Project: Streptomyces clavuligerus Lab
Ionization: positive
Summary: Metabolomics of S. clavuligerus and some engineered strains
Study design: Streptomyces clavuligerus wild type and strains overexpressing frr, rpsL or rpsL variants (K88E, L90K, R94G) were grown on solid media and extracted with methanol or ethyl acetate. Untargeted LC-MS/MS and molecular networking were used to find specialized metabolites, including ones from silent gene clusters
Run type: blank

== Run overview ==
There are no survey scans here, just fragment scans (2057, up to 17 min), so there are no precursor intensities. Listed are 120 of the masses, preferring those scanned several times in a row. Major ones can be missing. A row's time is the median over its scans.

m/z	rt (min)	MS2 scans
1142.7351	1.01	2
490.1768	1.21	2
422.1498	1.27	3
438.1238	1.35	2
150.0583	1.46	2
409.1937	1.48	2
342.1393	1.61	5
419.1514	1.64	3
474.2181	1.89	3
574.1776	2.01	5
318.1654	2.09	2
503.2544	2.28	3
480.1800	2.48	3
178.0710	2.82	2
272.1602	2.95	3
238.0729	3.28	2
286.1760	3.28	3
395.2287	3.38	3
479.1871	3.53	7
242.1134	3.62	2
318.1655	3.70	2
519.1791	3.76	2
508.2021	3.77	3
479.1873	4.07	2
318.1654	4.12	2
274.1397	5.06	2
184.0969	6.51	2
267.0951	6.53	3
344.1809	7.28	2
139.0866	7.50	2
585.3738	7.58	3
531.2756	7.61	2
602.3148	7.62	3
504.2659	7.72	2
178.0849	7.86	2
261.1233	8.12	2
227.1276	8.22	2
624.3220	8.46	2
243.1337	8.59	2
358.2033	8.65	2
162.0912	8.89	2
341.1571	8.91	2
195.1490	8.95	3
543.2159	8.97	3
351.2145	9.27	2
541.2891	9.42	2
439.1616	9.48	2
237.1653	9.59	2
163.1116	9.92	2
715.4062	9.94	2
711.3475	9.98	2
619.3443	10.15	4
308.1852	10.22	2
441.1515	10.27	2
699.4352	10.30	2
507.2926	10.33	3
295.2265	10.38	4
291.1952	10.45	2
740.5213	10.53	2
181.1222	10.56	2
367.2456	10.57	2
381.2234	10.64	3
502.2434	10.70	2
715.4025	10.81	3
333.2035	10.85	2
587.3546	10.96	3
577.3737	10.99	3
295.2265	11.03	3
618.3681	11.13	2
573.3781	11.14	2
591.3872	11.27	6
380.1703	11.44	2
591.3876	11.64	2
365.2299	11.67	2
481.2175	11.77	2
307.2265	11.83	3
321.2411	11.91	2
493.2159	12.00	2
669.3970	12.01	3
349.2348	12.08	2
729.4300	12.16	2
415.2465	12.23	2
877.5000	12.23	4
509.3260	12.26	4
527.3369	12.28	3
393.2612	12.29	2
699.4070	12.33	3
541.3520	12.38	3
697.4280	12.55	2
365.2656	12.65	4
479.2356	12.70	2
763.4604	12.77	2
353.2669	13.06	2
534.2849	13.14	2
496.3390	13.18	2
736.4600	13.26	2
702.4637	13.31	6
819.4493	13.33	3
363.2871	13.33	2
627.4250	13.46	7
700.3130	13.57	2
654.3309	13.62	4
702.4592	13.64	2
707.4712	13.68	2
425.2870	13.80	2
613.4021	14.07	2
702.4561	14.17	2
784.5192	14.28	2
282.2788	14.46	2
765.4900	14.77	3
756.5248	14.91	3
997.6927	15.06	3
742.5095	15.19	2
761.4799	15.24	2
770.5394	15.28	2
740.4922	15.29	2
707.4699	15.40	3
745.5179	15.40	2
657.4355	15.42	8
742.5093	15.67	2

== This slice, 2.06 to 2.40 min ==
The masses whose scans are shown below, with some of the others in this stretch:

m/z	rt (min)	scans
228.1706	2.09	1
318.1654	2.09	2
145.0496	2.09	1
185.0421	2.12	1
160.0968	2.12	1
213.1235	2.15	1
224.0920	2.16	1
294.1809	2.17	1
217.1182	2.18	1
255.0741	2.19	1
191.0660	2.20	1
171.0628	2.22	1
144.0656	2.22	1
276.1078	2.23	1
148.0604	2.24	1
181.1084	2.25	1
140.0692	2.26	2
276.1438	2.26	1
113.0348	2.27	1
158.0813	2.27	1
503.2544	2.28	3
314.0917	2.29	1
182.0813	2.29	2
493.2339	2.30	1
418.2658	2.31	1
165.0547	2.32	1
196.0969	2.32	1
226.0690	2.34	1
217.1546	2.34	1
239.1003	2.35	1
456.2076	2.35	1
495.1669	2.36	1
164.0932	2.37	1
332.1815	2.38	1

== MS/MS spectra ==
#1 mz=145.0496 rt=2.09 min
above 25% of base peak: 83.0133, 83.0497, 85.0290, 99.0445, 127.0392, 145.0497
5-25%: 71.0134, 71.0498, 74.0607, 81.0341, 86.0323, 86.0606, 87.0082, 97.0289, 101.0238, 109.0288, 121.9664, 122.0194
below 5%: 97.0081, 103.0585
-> Composition C6H9O4+; not identified further. Estimated probability 1.00.
Assigned peaks:
71.0134 = C3H3O2+ (C3H6O2 lost)
71.0498 = C4H7O+ (C2H2O3 lost)
81.0341 = C5H5O+ (CH2O2 + H2O lost)
83.0133 = C4H3O2+ (C2H6O2 lost)
83.0497 = C5H7O+ (CH2O3 lost)
85.0290 = C4H5O2+ (C2H4O2 lost)
87.0082 = C3H3O3+ (C3H6O lost)
97.0289 = C5H5O2+ (CH4O2 lost)
99.0445 = C5H7O2+ (CH2O2 lost)
101.0238 = C4H5O3+ (C2H4O lost)
109.0288 = C6H5O2+ (2 H2O lost)
127.0392 = C6H7O3+ (H2O lost)
145.0497 = precursor

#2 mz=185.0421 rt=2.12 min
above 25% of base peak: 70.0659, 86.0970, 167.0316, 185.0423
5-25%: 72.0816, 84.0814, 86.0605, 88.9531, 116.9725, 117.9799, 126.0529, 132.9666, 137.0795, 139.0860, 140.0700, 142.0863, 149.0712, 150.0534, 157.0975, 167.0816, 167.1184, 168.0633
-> Precursor loses H2O to 167.0316. No confident formula. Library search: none.

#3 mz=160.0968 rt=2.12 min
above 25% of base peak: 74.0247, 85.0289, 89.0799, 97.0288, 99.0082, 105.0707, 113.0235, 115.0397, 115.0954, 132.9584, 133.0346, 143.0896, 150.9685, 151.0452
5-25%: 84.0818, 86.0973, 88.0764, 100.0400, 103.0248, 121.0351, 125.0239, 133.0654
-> C7H14NO3+; most likely C7H13NO3 as [M+H]+. No structure assigned. Some main peaks are unassigned, so the spectrum may be mixed.

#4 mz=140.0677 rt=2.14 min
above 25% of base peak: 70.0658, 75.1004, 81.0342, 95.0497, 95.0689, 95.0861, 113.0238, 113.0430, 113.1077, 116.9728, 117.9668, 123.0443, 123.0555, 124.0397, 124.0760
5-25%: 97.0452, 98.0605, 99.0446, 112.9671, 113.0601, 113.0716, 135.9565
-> Small ions: 95.0861 C7H11+, 70.0658 C4H8N+. No confident formula. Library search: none.

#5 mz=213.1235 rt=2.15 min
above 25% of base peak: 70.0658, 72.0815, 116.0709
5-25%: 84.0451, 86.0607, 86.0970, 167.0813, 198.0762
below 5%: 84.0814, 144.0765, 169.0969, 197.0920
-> C10H17N2O3+; most likely C10H16N2O3 as [M+H]+. No structure assigned. Estimated probability 0.84. Class: Carboxylic acids and derivatives. This scan alone may not settle the call.
Assigned peaks:
70.0658 = C4H8N+
72.0815 = C4H10N+
84.0451 = C4H6NO+
84.0814 = C5H10N+
86.0607 = C4H8NO+
86.0970 = C5H12N+
116.0709 = C5H10NO2+ (C5H7NO lost)
167.0813 = C8H11N2O2+ (C2H6O lost)
169.0969 = C8H13N2O2+ (C2H4O lost)
197.0920 = C9H13N2O3+ (CH4 lost)
Chance of each structure for C10H16N2O3 [M+H]+:
Pro-Pro, O=C(O)C1CCCN1C(=O)C1CCCN1 0.26
not listed 0.74

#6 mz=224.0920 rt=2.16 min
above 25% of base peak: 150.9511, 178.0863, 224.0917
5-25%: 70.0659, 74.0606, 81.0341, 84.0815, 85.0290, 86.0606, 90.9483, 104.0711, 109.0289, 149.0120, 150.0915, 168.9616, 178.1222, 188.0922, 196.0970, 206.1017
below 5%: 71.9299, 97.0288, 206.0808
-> Ion formula probably C11H14NO4+. Estimated probability 0.86.
Assigned peaks:
70.0659 = C4H8N+
74.0606 = C3H8NO+
81.0341 = C5H5O+
84.0815 = C5H10N+
85.0290 = C4H5O2+
86.0606 = C4H8NO+
97.0288 = C5H5O2+
104.0711 = C4H10NO2+
109.0289 = C6H5O2+
150.0915 = C9H12NO+ (C2H2O3 lost)
178.0863 = C10H12NO2+ (CH2O2 lost)
196.0970 = C10H14NO3+ (CO lost)
206.0808 = C11H12NO3+ (H2O lost)
224.0917 = precursor

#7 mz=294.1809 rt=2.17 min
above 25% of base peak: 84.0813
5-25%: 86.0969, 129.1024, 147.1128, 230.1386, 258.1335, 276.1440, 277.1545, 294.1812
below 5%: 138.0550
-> Composition C15H24N3O3+; not identified further. Estimated probability 1.00. Class: Carboxylic acids and derivatives.
Assigned peaks:
84.0813 = C5H10N+
86.0969 = C5H12N+
129.1024 = C6H13N2O+
138.0550 = C7H8NO2+
147.1128 = C6H15N2O2+
277.1545 = C15H21N2O3+ (NH3 lost)
294.1812 = precursor

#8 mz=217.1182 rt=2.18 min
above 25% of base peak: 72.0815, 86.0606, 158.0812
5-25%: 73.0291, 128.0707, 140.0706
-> C9H17N2O4+; most likely C9H16N2O4 as [M+H]+. No structure assigned. Estimated probability 0.87. Class: Carboxylic acids and derivatives.
Assigned peaks:
72.0815 = C4H10N+
73.0291 = C3H5O2+
86.0606 = C4H8NO+
128.0707 = C6H10NO2+ (C3H7NO2 lost)
140.0706 = C7H10NO2+ (C2H7NO2 lost)
158.0812 = C7H12NO3+ (C2H5NO lost)

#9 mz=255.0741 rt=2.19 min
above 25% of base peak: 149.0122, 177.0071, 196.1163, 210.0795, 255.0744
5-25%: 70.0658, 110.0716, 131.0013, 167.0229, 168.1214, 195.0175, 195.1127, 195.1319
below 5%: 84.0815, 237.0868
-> Composition C9H16KN2O4+; not identified further. Another ion of the same compound would help confirm this.

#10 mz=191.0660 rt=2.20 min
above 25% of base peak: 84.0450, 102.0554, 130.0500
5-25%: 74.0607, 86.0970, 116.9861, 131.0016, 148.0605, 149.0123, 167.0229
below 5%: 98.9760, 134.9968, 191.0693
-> C6H11N2O5+; most likely C6H10N2O5 as [M+H]+. No structure assigned. Estimated probability 0.96. Class: Carboxylic acids and derivatives.
Assigned peaks:
74.0607 = C3H8NO+
84.0450 = C4H6NO+
102.0554 = C4H8NO2+ (C2H3NO3 lost)
130.0500 = C5H8NO3+ (CH3NO2 lost)
148.0605 = C5H10NO4+ (HNCO lost)
Chance of each structure for C6H10N2O5 [M+H]+:
N-carbamyl-glutamine, NC(=O)NC(CCC(=O)O)C(=O)O 0.42
2-amino-5-carbamoyloxy-5-oxopentanoic acid, NC(=O)OC(=O)CCC(N)C(=O)O 0.04
not listed 0.54

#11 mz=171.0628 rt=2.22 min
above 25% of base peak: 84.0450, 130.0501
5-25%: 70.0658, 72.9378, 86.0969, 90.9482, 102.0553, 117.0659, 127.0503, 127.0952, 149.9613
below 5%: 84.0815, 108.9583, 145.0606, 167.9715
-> Small ions: 130.0501 C5H8NO3+, 127.0503 C5H7N2O2+, 117.0659 C4H9N2O2+, 102.0553 C4H8NO2+. No confident formula. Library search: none.

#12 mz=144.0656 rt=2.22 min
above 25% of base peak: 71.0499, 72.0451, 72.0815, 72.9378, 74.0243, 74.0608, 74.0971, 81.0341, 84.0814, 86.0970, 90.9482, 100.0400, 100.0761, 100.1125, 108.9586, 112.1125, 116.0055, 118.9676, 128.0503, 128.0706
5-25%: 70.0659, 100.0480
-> Composition C6H10NO3+; not identified further.

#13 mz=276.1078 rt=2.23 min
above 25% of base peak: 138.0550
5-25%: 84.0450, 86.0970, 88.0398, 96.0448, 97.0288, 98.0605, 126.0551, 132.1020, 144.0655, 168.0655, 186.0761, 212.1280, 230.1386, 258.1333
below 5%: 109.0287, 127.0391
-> Composition C11H18NO7+; not identified further. Estimated probability 0.99.
Assigned peaks:
84.0450 = C4H6NO+
86.0970 = C5H12N+
88.0398 = C3H6NO2+
96.0448 = C5H6NO+
97.0288 = C5H5O2+
98.0605 = C5H8NO+
109.0287 = C6H5O2+
126.0551 = C6H8NO2+
127.0391 = C6H7O3+
132.1020 = C6H14NO2+
138.0550 = C7H8NO2+
144.0655 = C6H10NO3+
168.0655 = C8H10NO3+
186.0761 = C8H12NO4+ (C3H6O3 lost)

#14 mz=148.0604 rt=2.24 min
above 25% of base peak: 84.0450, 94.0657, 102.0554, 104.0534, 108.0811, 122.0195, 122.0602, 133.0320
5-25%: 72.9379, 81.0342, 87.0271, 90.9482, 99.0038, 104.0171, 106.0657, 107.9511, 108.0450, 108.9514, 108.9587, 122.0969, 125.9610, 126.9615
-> C5H10NO4+; most likely C5H9NO4 as [M+H]+. No structure assigned. Some main peaks are unassigned, so the spectrum may be mixed.

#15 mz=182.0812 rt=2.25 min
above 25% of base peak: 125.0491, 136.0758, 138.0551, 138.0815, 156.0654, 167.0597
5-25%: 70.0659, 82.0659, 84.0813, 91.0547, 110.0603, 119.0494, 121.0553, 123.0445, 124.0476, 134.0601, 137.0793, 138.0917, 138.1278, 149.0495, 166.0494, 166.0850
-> C9H12NO3+; most likely C9H11NO3 as [M+H]+. No structure assigned. Estimated probability 0.77.
Assigned peaks:
70.0659 = C4H8N+
82.0659 = C5H8N+
84.0813 = C5H10N+ (C4H2O3 lost)
91.0547 = C7H7+ (C2H5NO3 lost)
110.0603 = C6H8NO+ (C3H4O2 lost)
119.0494 = C8H7O+ (CH5NO2 lost)
123.0445 = C7H7O2+ (C2H5NO lost)
134.0601 = C8H8NO+ (CH4O2 lost)
136.0758 = C8H10NO+ (CH2O2 lost)
138.0551 = C7H8NO2+ (C2H4O lost)
138.0917 = C8H12NO+ (CO2 lost)
156.0654 = C7H10NO3+ (C2H2 lost)
166.0494 = C8H8NO3+ (CH4 lost)
Chance of each structure for C9H11NO3 [M+H]+:
Tyrosine, NC(Cc1ccc(O)cc1)C(=O)O 0.14
not listed 0.86

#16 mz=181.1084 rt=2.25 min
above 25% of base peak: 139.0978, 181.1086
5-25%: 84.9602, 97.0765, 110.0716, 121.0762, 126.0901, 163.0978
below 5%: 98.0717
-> Composition C8H13N4O+; not identified further. Estimated probability 1.00.
Assigned peaks:
97.0765 = C5H9N2+ (C3H4N2O lost)
98.0717 = C4H8N3+ (C4H5NO lost)
110.0716 = C5H8N3+ (C3H5NO lost)
121.0762 = C7H9N2+ (CH4N2O lost)
139.0978 = C6H11N4+ (C2H2O lost)
163.0978 = C8H11N4+ (H2O lost)
181.1086 = precursor

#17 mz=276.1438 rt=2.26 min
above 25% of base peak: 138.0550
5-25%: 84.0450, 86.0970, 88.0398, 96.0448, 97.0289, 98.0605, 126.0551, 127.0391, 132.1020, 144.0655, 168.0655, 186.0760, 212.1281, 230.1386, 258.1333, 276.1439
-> Composition C12H22NO6+; not identified further. Estimated probability 1.00. Class: Carboxylic acids and derivatives.
Assigned peaks:
84.0450 = C4H6NO+
86.0970 = C5H12N+
88.0398 = C3H6NO2+
96.0448 = C5H6NO+
97.0289 = C5H5O2+
98.0605 = C5H8NO+
126.0551 = C6H8NO2+
127.0391 = C6H7O3+
132.1020 = C6H14NO2+
138.0550 = C7H8NO2+
144.0655 = C6H10NO3+
186.0760 = C8H12NO4+ (C4H10O2 lost)
212.1281 = C11H18NO3+ (CH2O2 + H2O lost)
230.1386 = C11H20NO4+ (CH2O2 lost)
258.1333 = C12H20NO5+ (H2O lost)
276.1439 = precursor
Chance of each structure for C12H23NO7 [M+H-H2O]+:
CC(C)CC(NC(C=O)C(O)C(O)C(O)CO)C(=O)O 0.25
CC(C)CC(NCC(=O)C(O)C(O)C(O)CO)C(=O)O 0.06
not listed 0.69

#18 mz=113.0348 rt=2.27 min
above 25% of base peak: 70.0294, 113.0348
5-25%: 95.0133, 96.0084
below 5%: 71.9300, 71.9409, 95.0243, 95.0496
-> [M+H]+ of C4H4N2O2, probably Uracil, O=c1cc[nH]c(=O)[nH]1. Estimated probability 0.80. Class: Diazines.
Assigned peaks:
70.0294 = C3H4NO+ (HNCO lost)
95.0243 = C4H3N2O+ (H2O lost)
96.0084 = C4H2NO2+ (NH3 lost)
113.0348 = precursor
Chance of each structure for C4H4N2O2 [M+H]+:
Uracil, O=c1cc[nH]c(=O)[nH]1 0.80
not listed 0.20

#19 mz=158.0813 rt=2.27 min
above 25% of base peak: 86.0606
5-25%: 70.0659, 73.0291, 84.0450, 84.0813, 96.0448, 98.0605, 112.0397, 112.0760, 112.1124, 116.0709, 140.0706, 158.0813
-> Composition C7H12NO3+; not identified further. Estimated probability 1.00.
Assigned peaks:
70.0659 = C4H8N+ (C3H4O3 lost)
73.0291 = C3H5O2+ (C4H7NO lost)
84.0450 = C4H6NO+ (C3H6O2 lost)
84.0813 = C5H10N+ (C2H2O3 lost)
86.0606 = C4H8NO+ (C3H4O2 lost)
96.0448 = C5H6NO+ (C2H6O2 lost)
98.0605 = C5H8NO+ (C2H4O2 lost)
112.0397 = C5H6NO2+ (C2H6O lost)
112.0760 = C6H10NO+ (CH2O2 lost)
116.0709 = C5H10NO2+ (C2H2O lost)
140.0706 = C7H10NO2+ (H2O lost)
158.0813 = precursor

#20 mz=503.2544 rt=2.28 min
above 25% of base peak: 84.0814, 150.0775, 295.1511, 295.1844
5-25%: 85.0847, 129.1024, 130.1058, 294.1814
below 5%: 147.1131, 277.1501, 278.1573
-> Small ions: 150.0775 C6H8N5+, 129.1024 C6H13N2O+, 84.0814 C5H10N+. No confident formula. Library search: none.

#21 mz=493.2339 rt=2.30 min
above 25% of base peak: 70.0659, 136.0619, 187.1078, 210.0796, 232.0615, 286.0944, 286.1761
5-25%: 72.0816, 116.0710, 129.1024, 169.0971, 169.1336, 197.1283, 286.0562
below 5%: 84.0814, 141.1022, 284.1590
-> Small ions: 169.1336 C9H17N2O+, 169.0971 C8H13N2O2+, 136.0619 C5H6N5+, 129.1024 C6H13N2O+, 116.0710 C5H10NO2+, 70.0659 C4H8N+. No confident formula. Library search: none.

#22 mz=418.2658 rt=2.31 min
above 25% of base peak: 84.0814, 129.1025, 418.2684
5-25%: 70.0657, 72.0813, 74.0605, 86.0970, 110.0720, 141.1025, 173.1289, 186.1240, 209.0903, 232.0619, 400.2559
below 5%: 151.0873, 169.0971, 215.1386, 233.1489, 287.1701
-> C18H36N5O6+; most likely C18H35N5O6 as [M+H]+. No structure assigned. Estimated probability 0.94. Class: Polypeptides.
Assigned peaks:
70.0657 = C4H8N+
72.0813 = C4H10N+
74.0605 = C3H8NO+
84.0814 = C5H10N+
86.0970 = C5H12N+
110.0720 = C5H8N3+
129.1025 = C6H13N2O+
141.1025 = C7H13N2O+
151.0873 = C8H11N2O+
169.0971 = C8H13N2O2+
173.1289 = C8H17N2O2+
186.1240 = C8H16N3O2+
215.1386 = C10H19N2O3+
400.2559 = C18H34N5O5+ (H2O lost)
418.2684 = precursor
Chance of each structure for C18H35N5O6 [M+H]+:
CC(C)CC(NC(=O)C(NC(=O)CNC(=O)C(N)CCCCN)C(C)O)C(=O)O (in silico) 0.07
CCC(C)C(NC(=O)C(NC(=O)CNC(=O)C(N)CCCCN)C(C)O)C(=O)O (in silico) 0.03
not listed 0.90

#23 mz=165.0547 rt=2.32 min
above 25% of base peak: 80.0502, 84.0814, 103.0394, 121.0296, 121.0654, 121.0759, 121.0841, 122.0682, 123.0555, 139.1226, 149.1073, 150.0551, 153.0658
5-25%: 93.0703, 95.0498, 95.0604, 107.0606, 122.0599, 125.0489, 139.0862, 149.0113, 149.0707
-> Precursor loses CO2 to 121.0654. Small ions: 123.0555 C6H7N2O+, 121.0654 C8H9O+, 107.0606 C6H7N2+, 103.0394 C4H7O3+, 95.0604 C5H7N2+, 95.0498 C6H7O+, 93.0703 C7H9+. No confident formula. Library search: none.

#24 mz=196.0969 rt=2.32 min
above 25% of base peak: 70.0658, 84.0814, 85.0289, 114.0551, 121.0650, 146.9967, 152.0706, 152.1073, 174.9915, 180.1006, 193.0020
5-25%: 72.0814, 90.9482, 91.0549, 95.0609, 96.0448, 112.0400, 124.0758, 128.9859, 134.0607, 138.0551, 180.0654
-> Composition C10H14NO3+; not identified further. Estimated probability 0.95.
Assigned peaks:
70.0658 = C4H8N+
72.0814 = C4H10N+
84.0814 = C5H10N+
85.0289 = C4H5O2+
91.0549 = C7H7+
96.0448 = C5H6NO+
112.0400 = C5H6NO2+ (C5H8O lost)
114.0551 = C5H8NO2+ (C5H6O lost)
121.0650 = C8H9O+ (C2H5NO2 lost)
124.0758 = C7H10NO+ (C3H4O2 lost)
134.0607 = C8H8NO+ (C2H6O2 lost)
138.0551 = C7H8NO2+ (C3H6O lost)
152.0706 = C8H10NO2+ (C2H4O lost)
152.1073 = C9H14NO+ (CO2 lost)
180.0654 = C9H10NO3+ (CH4 lost)

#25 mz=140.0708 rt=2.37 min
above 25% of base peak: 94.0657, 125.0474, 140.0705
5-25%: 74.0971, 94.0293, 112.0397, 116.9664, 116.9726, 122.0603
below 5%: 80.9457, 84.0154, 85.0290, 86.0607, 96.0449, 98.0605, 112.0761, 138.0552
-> C7H10NO2+; most likely C7H9NO2 as [M+H]+. No structure assigned. Estimated probability 0.76.
Assigned peaks:
85.0290 = C4H5O2+ (C3H5N lost)
86.0607 = C4H8NO+ (C3H2O lost)
94.0293 = C5H4NO+ (C2H6O lost)
94.0657 = C6H8N+ (CH2O2 lost)
96.0449 = C5H6NO+ (C2H4O lost)
98.0605 = C5H8NO+ (C2H2O lost)
112.0397 = C5H6NO2+ (C2H4 lost)
112.0761 = C6H10NO+ (CO lost)
122.0603 = C7H8NO+ (H2O lost)
125.0474 = C6H7NO2+•
140.0705 = precursor

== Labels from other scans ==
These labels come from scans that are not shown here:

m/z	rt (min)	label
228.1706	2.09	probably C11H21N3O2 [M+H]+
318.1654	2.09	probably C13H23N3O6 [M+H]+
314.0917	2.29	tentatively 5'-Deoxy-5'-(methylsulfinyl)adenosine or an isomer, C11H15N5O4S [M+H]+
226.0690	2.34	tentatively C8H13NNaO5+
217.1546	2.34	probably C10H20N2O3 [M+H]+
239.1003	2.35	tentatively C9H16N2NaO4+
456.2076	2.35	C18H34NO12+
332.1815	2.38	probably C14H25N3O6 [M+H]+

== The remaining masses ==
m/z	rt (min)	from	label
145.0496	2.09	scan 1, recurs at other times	C6H9O4+ (perhaps background, or a peak's tail)
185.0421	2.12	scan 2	unknown
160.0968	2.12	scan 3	probably C7H13NO3 [M+H]+ (the spectrum may be mixed)
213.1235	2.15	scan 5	probably C10H16N2O3 [M+H]+
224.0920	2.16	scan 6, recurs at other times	tentatively C11H14NO4+ (perhaps background, or a peak's tail)
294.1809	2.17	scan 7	C15H24N3O3+
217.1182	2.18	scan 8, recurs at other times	probably C9H16N2O4 [M+H]+ (perhaps background, or a peak's tail)
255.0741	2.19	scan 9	probably C9H16KN2O4+
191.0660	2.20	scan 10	probably C6H10N2O5 [M+H]+
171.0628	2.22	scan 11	unknown
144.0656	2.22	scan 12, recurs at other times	probably C6H10NO3+ (perhaps background, or a peak's tail)
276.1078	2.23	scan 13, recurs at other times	C11H18NO7+ (perhaps background, or a peak's tail)
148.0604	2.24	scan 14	probably C5H9NO4 [M+H]+ (the spectrum may be mixed)
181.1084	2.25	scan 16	C8H13N4O+
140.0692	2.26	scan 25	probably C7H9NO2 [M+H]+
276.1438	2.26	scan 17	C12H22NO6+
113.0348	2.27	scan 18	likely Uracil, C4H4N2O2 [M+H]+
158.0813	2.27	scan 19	C7H12NO3+
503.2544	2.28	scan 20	unknown
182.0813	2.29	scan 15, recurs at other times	probably C9H11NO3 [M+H]+ (perhaps background, or a peak's tail)
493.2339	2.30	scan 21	unknown
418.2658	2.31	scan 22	probably C18H35N5O6 [M+H]+
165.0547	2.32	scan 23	unknown
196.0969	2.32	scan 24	C10H14NO3+
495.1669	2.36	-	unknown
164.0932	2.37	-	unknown